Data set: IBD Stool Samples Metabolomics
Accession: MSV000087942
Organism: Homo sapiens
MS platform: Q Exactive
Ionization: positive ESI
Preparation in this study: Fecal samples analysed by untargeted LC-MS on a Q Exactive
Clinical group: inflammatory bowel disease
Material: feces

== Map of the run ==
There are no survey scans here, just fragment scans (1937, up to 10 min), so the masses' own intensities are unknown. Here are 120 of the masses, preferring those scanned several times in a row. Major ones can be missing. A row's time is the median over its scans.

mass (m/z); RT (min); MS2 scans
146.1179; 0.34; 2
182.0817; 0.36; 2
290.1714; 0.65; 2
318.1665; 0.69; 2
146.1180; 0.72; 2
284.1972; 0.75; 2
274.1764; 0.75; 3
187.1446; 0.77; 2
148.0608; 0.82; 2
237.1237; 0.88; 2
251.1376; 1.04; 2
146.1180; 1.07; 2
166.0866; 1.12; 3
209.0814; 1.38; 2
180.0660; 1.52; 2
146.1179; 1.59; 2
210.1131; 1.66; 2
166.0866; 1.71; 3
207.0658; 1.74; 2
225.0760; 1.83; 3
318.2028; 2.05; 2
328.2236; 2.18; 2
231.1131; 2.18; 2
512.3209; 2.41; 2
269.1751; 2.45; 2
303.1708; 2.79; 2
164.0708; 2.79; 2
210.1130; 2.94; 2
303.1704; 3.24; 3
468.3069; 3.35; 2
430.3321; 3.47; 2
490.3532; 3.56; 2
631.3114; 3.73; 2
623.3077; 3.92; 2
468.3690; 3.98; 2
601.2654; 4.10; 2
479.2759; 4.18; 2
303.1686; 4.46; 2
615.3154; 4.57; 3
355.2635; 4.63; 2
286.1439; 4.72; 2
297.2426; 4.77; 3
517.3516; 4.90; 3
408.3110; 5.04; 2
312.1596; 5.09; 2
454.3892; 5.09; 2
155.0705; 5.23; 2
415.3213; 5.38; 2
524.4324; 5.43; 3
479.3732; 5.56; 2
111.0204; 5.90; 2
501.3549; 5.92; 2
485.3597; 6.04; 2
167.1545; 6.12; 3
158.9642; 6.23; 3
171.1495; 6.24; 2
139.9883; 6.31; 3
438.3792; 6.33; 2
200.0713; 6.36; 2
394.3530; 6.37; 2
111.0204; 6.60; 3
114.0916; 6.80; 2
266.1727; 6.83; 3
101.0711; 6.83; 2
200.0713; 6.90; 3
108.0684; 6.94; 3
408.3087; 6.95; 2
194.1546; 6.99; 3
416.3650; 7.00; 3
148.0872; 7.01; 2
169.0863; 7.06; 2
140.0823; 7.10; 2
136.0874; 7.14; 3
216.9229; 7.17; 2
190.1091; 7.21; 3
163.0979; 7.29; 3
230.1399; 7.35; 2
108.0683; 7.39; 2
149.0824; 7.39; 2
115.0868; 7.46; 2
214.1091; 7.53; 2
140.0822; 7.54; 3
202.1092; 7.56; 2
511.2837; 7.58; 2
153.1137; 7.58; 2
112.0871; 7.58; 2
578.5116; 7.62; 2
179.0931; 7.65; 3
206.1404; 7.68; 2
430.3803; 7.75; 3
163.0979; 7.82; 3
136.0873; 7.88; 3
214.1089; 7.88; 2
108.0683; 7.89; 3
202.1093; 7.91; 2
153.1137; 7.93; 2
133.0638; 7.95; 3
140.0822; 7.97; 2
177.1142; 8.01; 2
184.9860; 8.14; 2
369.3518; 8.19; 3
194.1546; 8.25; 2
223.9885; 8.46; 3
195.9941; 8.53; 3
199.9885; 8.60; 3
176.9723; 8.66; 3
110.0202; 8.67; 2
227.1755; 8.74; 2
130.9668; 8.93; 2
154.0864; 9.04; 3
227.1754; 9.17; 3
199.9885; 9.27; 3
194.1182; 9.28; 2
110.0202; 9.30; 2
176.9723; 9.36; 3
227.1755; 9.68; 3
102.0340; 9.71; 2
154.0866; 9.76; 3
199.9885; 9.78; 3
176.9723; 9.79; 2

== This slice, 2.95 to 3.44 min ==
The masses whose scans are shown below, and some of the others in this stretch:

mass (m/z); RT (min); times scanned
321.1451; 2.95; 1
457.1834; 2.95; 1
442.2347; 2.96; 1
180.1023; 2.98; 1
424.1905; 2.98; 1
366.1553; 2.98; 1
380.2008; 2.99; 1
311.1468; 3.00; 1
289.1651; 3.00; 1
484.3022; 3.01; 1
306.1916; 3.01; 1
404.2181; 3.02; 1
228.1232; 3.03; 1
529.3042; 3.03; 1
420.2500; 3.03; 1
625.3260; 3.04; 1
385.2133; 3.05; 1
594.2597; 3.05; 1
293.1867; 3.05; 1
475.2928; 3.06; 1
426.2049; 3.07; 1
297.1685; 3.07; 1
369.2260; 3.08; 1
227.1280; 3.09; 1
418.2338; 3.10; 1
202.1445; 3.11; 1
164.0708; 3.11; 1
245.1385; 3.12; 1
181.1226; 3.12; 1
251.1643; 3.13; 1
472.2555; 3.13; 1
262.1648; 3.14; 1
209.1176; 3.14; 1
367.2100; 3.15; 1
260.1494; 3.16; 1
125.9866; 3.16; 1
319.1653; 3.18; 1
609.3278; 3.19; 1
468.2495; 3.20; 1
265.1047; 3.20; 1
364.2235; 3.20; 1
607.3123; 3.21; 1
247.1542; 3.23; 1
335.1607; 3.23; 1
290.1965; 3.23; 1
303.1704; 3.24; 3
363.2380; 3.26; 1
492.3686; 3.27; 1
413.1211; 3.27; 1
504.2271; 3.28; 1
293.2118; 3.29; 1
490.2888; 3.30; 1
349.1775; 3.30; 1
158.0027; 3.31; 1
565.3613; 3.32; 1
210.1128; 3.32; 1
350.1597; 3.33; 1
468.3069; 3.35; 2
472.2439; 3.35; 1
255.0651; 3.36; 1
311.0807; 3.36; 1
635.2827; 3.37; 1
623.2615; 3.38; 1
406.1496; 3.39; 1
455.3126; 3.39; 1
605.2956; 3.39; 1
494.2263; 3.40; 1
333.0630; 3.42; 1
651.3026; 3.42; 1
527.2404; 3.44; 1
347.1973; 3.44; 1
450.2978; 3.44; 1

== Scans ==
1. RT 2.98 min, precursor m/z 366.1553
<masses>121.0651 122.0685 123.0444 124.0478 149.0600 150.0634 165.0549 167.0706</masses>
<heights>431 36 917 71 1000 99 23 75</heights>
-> Ion C18H24NO7+, likely [M+NH4]+ of C18H20O7; structure open. Confidence 0.93.
Peak formulas, by exact mass: 121.0651: C8H9O+ | 123.0444: C7H7O2+ | 149.0600: C9H9O2+ | 167.0706: C9H11O3+

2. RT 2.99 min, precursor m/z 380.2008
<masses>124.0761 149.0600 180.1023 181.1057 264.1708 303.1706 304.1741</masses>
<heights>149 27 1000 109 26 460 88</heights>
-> Candidate ion formulas, none certain: C19H30N3O3S+ 0.80. If right, neutral C19H29N3O3S, [M+H]+. Under C19H30N3O3S+: assigned ions: 303.1706 C17H23N2O3+, 180.1023 C10H14NO2+, 124.0761 C7H10NO+.

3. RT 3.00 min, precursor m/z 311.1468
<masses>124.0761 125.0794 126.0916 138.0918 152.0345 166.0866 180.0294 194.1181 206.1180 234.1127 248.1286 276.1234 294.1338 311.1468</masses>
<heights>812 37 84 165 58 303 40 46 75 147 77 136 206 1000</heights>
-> Composition C14H24NaO6+; not identified further. Another ion of the same compound would help confirm this. Much of the strong signal is not assigned to this ion.

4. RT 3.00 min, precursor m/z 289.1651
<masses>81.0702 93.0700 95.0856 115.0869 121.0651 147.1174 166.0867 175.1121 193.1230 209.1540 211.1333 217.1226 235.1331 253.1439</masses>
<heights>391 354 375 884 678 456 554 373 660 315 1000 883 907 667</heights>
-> Neutral losses: 2 H2O to 253.1439, 3 H2O to 235.1331. Low-mass fragments fit 166.0867 C9H12NO2+, 115.0869 C5H11N2O+, 95.0856 C7H11+, 93.0700 C7H9+, 81.0702 C6H9+.

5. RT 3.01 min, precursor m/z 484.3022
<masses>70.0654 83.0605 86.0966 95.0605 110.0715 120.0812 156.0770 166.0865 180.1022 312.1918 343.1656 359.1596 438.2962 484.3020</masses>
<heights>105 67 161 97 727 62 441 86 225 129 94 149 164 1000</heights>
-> Best ion formula, uncertain: C24H42N3O7+. Confidence 0.54.
Peak formulas, by exact mass: 70.0654: C4H8N+ | 83.0605: C4H7N2+ | 86.0966: C5H12N+ | 95.0605: C5H7N2+ | 110.0715: C5H8N3+ | 120.0812: C8H10N+ | 156.0770: C6H10N3O2+ | 166.0865: C9H12NO2+ | 180.1022: C10H14NO2+ | 312.1918: C15H26N3O4+ | 438.2962: C23H40N3O5+ loss of CH2O2 | 484.3020: C24H42N3O7+ (precursor)

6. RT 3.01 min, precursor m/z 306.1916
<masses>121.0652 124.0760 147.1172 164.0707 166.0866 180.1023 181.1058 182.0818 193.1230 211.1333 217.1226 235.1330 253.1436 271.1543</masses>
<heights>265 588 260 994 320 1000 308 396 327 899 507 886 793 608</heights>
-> Composition C14H28NO6+; not identified further. This scan alone may not settle the call. Confidence 0.97.
Peak formulas, by exact mass: 121.0652: C8H9O+ | 147.1172: C11H15+ | 164.0707: C9H10NO2+ | 166.0866: C9H12NO2+ | 193.1230: C12H17O2+ | 211.1333: C12H19O3+ | 217.1226: C14H17O2+ | 235.1330: C14H19O3+ | 253.1436: C14H21O4+ loss of 2 H2O + NH3 | 271.1543: C14H23O5+ loss of H2O + NH3

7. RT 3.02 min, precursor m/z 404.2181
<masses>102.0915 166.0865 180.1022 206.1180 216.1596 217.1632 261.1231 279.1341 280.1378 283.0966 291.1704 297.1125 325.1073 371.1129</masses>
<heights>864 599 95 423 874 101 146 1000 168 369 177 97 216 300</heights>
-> Candidate ion formulas, none certain: C21H30N3O5+ 0.53. If right, neutral C21H29N3O5, [M+H]+. Under C21H30N3O5+: assigned ions: 297.1125 C18H17O4+, 291.1704 C16H23N2O3+, 279.1341 C14H19N2O4+, 261.1231 C14H17N2O3+, 216.1596 C11H22NO3+, 206.1180 C12H16NO2+, 180.1022 C10H14NO2+, 166.0865 C9H12NO2+, 102.0915 C5H12NO+.

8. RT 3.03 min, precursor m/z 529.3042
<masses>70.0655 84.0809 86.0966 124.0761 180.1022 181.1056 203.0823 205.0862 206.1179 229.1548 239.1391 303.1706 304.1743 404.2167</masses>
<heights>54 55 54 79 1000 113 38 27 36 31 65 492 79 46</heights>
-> Best ion formula, uncertain: C27H46NO7S+. What was isolated is the M+1 isotope of that ion. Confidence 0.54.

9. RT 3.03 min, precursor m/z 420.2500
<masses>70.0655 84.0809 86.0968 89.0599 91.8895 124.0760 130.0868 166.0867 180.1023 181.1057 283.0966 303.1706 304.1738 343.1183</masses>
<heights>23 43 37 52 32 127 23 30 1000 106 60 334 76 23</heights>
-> Best ion formula, uncertain: C22H34N3O5+. This scan alone may not settle the call. Confidence 0.75.
Peak formulas, by exact mass: 84.0809: C5H10N+ | 124.0760: C7H10NO+ | 180.1023: C10H14NO2+ | 303.1706: C17H23N2O3+

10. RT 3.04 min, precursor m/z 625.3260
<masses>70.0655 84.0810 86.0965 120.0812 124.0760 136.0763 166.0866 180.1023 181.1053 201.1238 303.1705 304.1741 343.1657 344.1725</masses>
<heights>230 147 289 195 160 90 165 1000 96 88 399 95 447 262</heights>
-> Best ion formula, uncertain: C33H45N4O8+. This spectrum alone may not be enough to confirm it. Confidence 0.67.
Peak formulas, by exact mass: 70.0655: C4H8N+ | 84.0810: C5H10N+ | 86.0965: C5H12N+ | 120.0812: C8H10N+ | 124.0760: C7H10NO+ | 136.0763: C8H10NO+ | 166.0866: C9H12NO2+ | 180.1023: C10H14NO2+ | 201.1238: C9H17N2O3+ | 303.1705: C17H23N2O3+ | 343.1657: C19H23N2O4+

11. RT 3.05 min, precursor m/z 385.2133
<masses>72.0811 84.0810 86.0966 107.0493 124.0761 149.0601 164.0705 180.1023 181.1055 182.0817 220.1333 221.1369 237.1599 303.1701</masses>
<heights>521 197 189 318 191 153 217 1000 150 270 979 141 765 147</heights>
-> Candidate ion formulas, none certain: C22H29N2O4+ 0.20. Low-mass fragments fit 124.0761 C7H10NO+, 107.0493 C7H7O+, 86.0966 C5H12N+, 84.0810 C5H10N+, 72.0811 C4H10N+. Often a marker: 86.0966 (leucine or isoleucine immonium), 84.0810 (lysine or pipecolate immonium); isomers are possible.

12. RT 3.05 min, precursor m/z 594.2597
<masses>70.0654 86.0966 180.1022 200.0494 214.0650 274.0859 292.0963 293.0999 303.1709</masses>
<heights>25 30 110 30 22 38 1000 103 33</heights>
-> No confident match or formula.

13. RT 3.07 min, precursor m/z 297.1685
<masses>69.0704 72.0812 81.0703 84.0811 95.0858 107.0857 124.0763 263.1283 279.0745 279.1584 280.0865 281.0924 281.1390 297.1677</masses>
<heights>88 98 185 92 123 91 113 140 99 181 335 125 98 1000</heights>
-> Neutral losses: H2O to 279.1584. Low-mass fragments fit 124.0763 C7H10NO+, 107.0857 C8H11+, 95.0858 C7H11+, 84.0811 C5H10N+, 81.0703 C6H9+, 72.0812 C4H10N+, 69.0704 C5H9+. Often a marker: 84.0811 (lysine or pipecolate immonium); isomers are possible.

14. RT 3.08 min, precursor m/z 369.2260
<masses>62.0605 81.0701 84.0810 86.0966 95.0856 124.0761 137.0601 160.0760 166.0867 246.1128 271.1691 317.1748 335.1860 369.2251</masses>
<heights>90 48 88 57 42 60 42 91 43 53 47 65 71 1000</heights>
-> Low-mass fragments fit 166.0867 C9H12NO2+, 137.0601 C8H9O2+, 124.0761 C7H10NO+, 95.0856 C7H11+, 86.0966 C5H12N+, 84.0810 C5H10N+, 81.0701 C6H9+, 62.0605 C2H8NO+. Often a marker: 86.0966 (leucine or isoleucine immonium), 84.0810 (lysine or pipecolate immonium); isomers are possible.

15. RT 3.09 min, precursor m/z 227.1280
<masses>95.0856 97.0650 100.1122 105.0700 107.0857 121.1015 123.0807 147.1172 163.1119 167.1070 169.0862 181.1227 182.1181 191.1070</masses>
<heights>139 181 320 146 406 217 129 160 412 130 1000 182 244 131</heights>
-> Ion C12H19O4+, likely [M+H]+ of C12H18O4; structure open. Confidence 0.89.
Peak formulas, by exact mass: 95.0856: C7H11+ | 97.0650: C6H9O+ | 105.0700: C8H9+ | 107.0857: C8H11+ | 121.1015: C9H13+ | 123.0807: C8H11O+ | 147.1172: C11H15+ loss of CH4O4 | 163.1119: C11H15O+ loss of CH2O2 + H2O | 167.1070: C10H15O2+ loss of C2H4O2 | 169.0862: C9H13O3+ loss of C3H6O | 181.1227: C11H17O2+ loss of CH2O2 | 191.1070: C12H15O2+ loss of 2 H2O

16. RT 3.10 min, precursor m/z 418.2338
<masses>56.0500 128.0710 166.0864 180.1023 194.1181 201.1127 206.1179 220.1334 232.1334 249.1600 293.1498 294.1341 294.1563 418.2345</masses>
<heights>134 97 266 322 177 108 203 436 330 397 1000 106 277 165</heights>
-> Best ion formula, uncertain: C22H32N3O5+. Confidence 0.56.
Peak formulas, by exact mass: 56.0500: C3H6N+ | 128.0710: C6H10NO2+ | 166.0864: C9H12NO2+ | 180.1023: C10H14NO2+ | 194.1181: C11H16NO2+ | 201.1127: C10H17O4+ | 206.1179: C12H16NO2+ | 220.1334: C13H18NO2+ | 232.1334: C14H18NO2+ | 249.1600: C14H21N2O2+ | 293.1498: C15H21N2O4+ | 294.1341: C15H20NO5+ | 418.2345: C22H32N3O5+ (precursor)

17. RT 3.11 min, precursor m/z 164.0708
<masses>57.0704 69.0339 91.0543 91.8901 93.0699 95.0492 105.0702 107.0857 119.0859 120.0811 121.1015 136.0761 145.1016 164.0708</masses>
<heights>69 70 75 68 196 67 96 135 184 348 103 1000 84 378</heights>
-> Composition C9H10NO2+; not identified further. Confidence 1.00.
Candidates for C9H11NO3 [M+H-H2O]+, with the chance of each: Tyrosine, NC(Cc1ccc(O)cc1)C(=O)O, p=0.15 | none of these, p=0.85
Peak formulas, by exact mass: 69.0339: C4H5O+ loss of C5H5NO | 91.0543: C7H7+ loss of C2H3NO2 | 93.0699: C7H9+ loss of C2HNO2 | 95.0492: C6H7O+ loss of C3H3NO | 105.0702: C8H9+ loss of CHNO2 | 120.0811: C8H10N+ loss of CO2 | 136.0761: C8H10NO+ loss of CO | 164.0708: C9H10NO2+ (precursor)

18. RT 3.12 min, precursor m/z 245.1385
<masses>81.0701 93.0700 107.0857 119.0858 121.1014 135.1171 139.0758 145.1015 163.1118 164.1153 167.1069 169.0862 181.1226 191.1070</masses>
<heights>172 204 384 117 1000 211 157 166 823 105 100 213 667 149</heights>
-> Ion C12H21O5+, likely [M+H]+ of C12H20O5; structure open. Confidence 0.77.
Peak formulas, by exact mass: 81.0701: C6H9+ | 93.0700: C7H9+ | 107.0857: C8H11+ | 119.0858: C9H11+ | 121.1014: C9H13+ | 135.1171: C10H15+ | 139.0758: C8H11O2+ | 145.1015: C11H13+ | 163.1118: C11H15O+ | 167.1069: C10H15O2+ loss of C2H6O3 | 169.0862: C9H13O3+ loss of C3H8O2 | 181.1226: C11H17O2+ loss of CH2O2 + H2O | 191.1070: C12H15O2+ loss of 3 H2O

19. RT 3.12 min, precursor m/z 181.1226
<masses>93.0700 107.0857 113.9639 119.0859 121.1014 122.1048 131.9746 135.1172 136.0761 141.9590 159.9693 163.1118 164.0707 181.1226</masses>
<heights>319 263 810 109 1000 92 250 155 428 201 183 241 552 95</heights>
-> Ion C11H17O2+, likely [M+H]+ of C11H16O2; structure open. Much of the strong signal is not assigned to this ion.

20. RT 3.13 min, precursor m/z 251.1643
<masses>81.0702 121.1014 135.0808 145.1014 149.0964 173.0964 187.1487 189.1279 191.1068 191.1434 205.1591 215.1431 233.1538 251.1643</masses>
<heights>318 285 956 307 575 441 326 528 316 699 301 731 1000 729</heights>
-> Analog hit: 5-hydroxyculmorin | CC1(C)C(O)CCC2(C)C3C(O)CC2(C)C(O)C31 | [M+H-H2O]+ | delta +13.9793 | +O -H2. Ion formula C15H23O3+. Reads as CH2 oxidized to a carbonyl. Treat the relationship as a lead only.
Peak formulas, by exact mass: 81.0702: C6H9+ | 121.1014: C9H13+ | 135.0808: C9H11O+ | 145.1014: C11H13+ | 149.0964: C10H13O+ | 173.0964: C12H13O+ | 189.1279: C13H17O+ loss of C2H6O2 | 191.1068: C12H15O2+ loss of C3H8O | 191.1434: C13H19O+ loss of C2H4O2 | 205.1591: C14H21O+ loss of CH2O2 | 215.1431: C15H19O+ loss of 2 H2O | 233.1538: C15H21O2+ loss of H2O | 251.1643: C15H23O3+ (precursor)

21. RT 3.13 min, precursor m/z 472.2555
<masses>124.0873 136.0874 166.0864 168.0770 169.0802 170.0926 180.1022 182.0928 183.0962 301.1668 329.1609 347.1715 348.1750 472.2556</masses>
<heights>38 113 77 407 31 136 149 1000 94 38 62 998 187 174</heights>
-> Candidate ion formulas, none certain: C24H34N5O5+ 0.09. Low-mass fragments fit 170.0926 C7H12N3O2+, 168.0770 C7H10N3O2+, 136.0874 C7H10N3+.

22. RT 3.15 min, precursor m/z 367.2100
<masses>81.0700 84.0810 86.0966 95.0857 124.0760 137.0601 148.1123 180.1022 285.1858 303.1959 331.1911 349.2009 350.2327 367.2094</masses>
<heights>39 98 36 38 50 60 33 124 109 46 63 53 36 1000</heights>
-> Neutral losses: H2O to 349.2009. Low-mass fragments fit 148.1123 C10H14N+, 137.0601 C8H9O2+, 124.0760 C7H10NO+, 95.0857 C7H11+, 86.0966 C5H12N+, 84.0810 C5H10N+, 81.0700 C6H9+. Often a marker: 86.0966 (leucine or isoleucine immonium), 84.0810 (lysine or pipecolate immonium); isomers are possible.

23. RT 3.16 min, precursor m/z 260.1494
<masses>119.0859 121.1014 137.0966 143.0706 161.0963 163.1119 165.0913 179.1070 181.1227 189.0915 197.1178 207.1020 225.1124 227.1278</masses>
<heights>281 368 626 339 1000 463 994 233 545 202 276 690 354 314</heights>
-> Composition C12H22NO5+; not identified further. Confidence 1.00.
Peak formulas, by exact mass: 119.0859: C9H11+ | 121.1014: C9H13+ | 137.0966: C9H13O+ | 143.0706: C7H11O3+ | 161.0963: C11H13O+ | 163.1119: C11H15O+ | 165.0913: C10H13O2+ | 179.1070: C11H15O2+ | 181.1227: C11H17O2+ loss of CH5NO3 | 189.0915: C12H13O2+ | 197.1178: C11H17O3+ loss of CH5NO2 | 207.1020: C12H15O3+ loss of 2 H2O + NH3 | 225.1124: C12H17O4+ loss of H2O + NH3

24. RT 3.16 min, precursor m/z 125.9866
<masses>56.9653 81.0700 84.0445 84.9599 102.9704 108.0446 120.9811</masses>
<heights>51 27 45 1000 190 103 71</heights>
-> Probably not a sample metabolite as such: calcium adduct ion, CaC3H4NO2+. Confidence 0.65.

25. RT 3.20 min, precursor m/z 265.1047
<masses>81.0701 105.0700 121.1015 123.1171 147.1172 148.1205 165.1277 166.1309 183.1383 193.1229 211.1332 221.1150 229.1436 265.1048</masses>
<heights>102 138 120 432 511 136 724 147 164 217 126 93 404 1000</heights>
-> Ion C12H18NaO5+, likely [M+Na]+ of C12H18O5; structure open. Confidence 0.90.
Peak formulas, by exact mass: 81.0701: C6H9+ | 105.0700: C8H9+ | 121.1015: C9H13+ | 123.1171: C9H15+ | 147.1172: C11H15+ | 221.1150: C11H18NaO3+ loss of CO2 | 265.1048: C12H18NaO5+ (precursor)

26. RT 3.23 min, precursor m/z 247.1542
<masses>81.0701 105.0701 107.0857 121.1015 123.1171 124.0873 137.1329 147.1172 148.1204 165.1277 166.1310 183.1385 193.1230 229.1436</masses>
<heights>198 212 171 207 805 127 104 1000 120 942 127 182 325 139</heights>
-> Ion C12H23O5+, likely [M+H]+ of C12H22O5; structure open. Confidence 0.94.
Peak formulas, by exact mass: 81.0701: C6H9+ | 105.0701: C8H9+ | 107.0857: C8H11+ | 121.1015: C9H13+ | 123.1171: C9H15+ | 137.1329: C10H17+ | 147.1172: C11H15+ | 165.1277: C11H17O+ | 183.1385: C11H19O2+ loss of CH2O2 + H2O | 193.1230: C12H17O2+ loss of 3 H2O | 229.1436: C12H21O4+ loss of H2O

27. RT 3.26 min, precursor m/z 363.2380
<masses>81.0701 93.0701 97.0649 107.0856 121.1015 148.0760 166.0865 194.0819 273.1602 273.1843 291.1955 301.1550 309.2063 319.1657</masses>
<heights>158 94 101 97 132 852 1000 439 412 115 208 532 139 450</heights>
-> Best ion formula, uncertain: C18H35O7+. Another ion of the same compound would help confirm this. Much of the strong signal is not assigned to this ion.

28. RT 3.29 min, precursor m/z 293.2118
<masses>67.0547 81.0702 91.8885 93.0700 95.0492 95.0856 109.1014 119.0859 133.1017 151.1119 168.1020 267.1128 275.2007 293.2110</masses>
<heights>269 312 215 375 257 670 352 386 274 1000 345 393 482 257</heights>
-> Ion C18H29O3+, likely [M+H]+ of C18H28O3; structure open. Confidence 0.86.
Peak formulas, by exact mass: 67.0547: C5H7+ | 81.0702: C6H9+ | 93.0700: C7H9+ | 95.0492: C6H7O+ | 95.0856: C7H11+ | 109.1014: C8H13+ | 119.0859: C9H11+ | 133.1017: C10H13+ | 151.1119: C10H15O+ | 275.2007: C18H27O2+ loss of H2O | 293.2110: C18H29O3+ (precursor)

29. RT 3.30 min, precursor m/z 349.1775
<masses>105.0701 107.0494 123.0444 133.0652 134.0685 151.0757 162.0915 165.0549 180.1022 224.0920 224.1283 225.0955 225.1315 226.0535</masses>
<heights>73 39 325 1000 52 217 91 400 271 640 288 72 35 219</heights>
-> Composition C18H25N2O5+; not identified further. Confidence 0.93.
Peak formulas, by exact mass: 105.0701: C8H9+ | 123.0444: C7H7O2+ | 133.0652: C9H9O+ | 151.0757: C9H11O2+ | 162.0915: C10H12NO+ | 165.0549: C9H9O3+ | 180.1022: C10H14NO2+ | 224.0920: C11H14NO4+ | 224.1283: C12H18NO3+

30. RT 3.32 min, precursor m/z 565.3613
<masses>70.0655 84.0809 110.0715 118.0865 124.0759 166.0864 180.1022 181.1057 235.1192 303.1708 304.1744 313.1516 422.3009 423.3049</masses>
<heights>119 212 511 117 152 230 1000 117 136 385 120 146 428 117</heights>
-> Candidate ion formulas, none certain: C29H49N4O7+ 0.43. Low-mass fragments fit 124.0759 C7H10NO+, 118.0865 C5H12NO2+, 110.0715 C5H8N3+, 84.0809 C5H10N+, 70.0655 C4H8N+. Often a marker: 110.0715 (histidine immonium), 84.0809 (lysine or pipecolate immonium); isomers are possible.

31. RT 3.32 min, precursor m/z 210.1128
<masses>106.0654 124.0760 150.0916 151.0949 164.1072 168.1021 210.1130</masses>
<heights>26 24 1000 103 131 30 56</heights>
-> Composition C11H16NO3+; not identified further. Confidence 0.99.
Peak formulas, by exact mass: 150.0916: C9H12NO+ loss of C2H4O2 | 164.1072: C10H14NO+ loss of CH2O2 | 210.1130: C11H16NO3+ (precursor)

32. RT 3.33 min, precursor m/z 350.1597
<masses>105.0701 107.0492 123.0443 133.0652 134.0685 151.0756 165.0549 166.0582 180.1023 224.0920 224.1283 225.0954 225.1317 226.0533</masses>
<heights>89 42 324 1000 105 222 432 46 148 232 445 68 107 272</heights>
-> Composition C18H24NO6+; not identified further. Confidence 0.98.
Peak formulas, by exact mass: 105.0701: C8H9+ | 107.0492: C7H7O+ | 123.0443: C7H7O2+ | 133.0652: C9H9O+ | 151.0756: C9H11O2+ | 165.0549: C9H9O3+ | 180.1023: C10H14NO2+ | 224.0920: C11H14NO4+ | 224.1283: C12H18NO3+

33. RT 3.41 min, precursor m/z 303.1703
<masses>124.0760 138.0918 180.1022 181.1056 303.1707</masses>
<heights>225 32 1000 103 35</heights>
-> Best ion formula, uncertain: C17H23N2O3+. Confidence 0.53.
Peak formulas, by exact mass: 124.0760: C7H10NO+ | 180.1022: C10H14NO2+ | 303.1707: C17H23N2O3+ (precursor)

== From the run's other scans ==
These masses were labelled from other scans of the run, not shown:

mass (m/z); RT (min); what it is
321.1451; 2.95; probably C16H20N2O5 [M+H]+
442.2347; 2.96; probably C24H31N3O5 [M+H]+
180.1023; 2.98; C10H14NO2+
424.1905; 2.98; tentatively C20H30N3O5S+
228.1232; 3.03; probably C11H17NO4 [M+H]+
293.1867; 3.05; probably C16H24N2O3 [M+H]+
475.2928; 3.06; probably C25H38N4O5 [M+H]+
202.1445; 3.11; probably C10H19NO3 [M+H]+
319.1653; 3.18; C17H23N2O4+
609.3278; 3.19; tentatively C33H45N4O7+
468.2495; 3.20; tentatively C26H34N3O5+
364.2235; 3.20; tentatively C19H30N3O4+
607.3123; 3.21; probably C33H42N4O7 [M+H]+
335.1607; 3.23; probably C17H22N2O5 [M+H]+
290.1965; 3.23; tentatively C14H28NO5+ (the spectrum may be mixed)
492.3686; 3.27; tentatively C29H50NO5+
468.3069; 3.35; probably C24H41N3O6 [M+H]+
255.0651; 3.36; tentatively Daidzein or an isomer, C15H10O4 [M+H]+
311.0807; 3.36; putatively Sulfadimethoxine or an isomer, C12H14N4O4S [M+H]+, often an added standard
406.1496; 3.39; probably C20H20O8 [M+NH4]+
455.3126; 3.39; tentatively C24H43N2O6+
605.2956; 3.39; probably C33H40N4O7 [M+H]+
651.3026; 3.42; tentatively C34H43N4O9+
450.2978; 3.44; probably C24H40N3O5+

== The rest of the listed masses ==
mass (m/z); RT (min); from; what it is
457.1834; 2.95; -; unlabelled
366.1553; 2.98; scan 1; probably C18H20O7 [M+NH4]+
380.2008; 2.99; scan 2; unlabelled
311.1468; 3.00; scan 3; probably C14H24NaO6+ (the spectrum may be mixed)
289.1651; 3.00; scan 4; unlabelled
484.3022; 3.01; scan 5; tentatively C24H42N3O7+
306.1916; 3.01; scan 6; probably C14H28NO6+
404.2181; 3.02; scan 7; unlabelled
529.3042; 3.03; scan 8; perhaps an isotope peak of C27H46NO7S+
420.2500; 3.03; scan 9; tentatively C22H34N3O5+
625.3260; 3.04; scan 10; tentatively C33H45N4O8+
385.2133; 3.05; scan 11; unlabelled
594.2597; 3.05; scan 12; unlabelled
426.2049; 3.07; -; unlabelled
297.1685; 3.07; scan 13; unlabelled
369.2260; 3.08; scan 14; unlabelled
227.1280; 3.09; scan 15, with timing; probably [M+H-H2O]+ of the molecule that gives 245.1385 (C12H20O5)
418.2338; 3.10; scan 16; tentatively C22H32N3O5+
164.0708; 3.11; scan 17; C9H10NO2+
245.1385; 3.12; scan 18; probably C12H20O5 [M+H]+
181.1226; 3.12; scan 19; probably C11H16O2 [M+H]+ (the spectrum may be mixed)
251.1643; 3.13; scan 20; C15H23O3+
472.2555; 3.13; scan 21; unlabelled
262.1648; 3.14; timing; probably [M+NH4]+ of the molecule that gives 245.1385 (C12H20O5)
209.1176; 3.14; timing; probably [M+H-2H2O]+ of the molecule that gives 245.1385 (C12H20O5)
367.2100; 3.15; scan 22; unlabelled
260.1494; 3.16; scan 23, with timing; probably [M+NH4]+ of the molecule that gives 265.1047 (C12H18O5)
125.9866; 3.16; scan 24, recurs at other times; probably a calcium adduct ion (perhaps background, or a peak's tail)
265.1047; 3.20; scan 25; probably C12H18O5 [M+Na]+
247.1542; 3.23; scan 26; probably C12H22O5 [M+H]+
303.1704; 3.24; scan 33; tentatively C17H23N2O3+
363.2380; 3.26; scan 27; tentatively C18H35O7+ (the spectrum may be mixed)
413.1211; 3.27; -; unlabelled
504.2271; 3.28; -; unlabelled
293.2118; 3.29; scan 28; probably C18H28O3 [M+H]+
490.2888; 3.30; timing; probably [M+Na]+ of the molecule that gives 468.3069 (C24H41N3O6)
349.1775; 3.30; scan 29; C18H25N2O5+
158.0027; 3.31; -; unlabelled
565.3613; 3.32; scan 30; unlabelled
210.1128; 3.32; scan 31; C11H16NO3+
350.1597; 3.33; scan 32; C18H24NO6+
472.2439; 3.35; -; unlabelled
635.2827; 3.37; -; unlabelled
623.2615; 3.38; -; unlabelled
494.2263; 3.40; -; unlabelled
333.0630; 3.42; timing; probably [M+Na]+ of the molecule that gives 311.0807 (putatively Sulfadimethoxine or an isomer), often an added standard
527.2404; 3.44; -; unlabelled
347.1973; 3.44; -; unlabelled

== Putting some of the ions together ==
- At 3.12 min, 4 masses probably come from one molecule, C12H20O5: 245.1385 [M+H]+, 262.1648 [M+NH4]+, 227.1280 [M+H-H2O]+ and 209.1176 [M+H-2H2O]+.
- At 3.20 min, 2 masses probably come from one molecule, C12H18O5: 265.1047 [M+Na]+ and 260.1494 [M+NH4]+.
- At 3.35 min, 2 masses probably come from one molecule, C24H41N3O6: 468.3069 [M+H]+ and 490.2888 [M+Na]+.
- At 3.36 min, 2 masses probably come from one molecule, putatively Sulfadimethoxine or an isomer (C12H14N4O4S), often an added standard: 311.0807 [M+H]+ and 333.0630 [M+Na]+.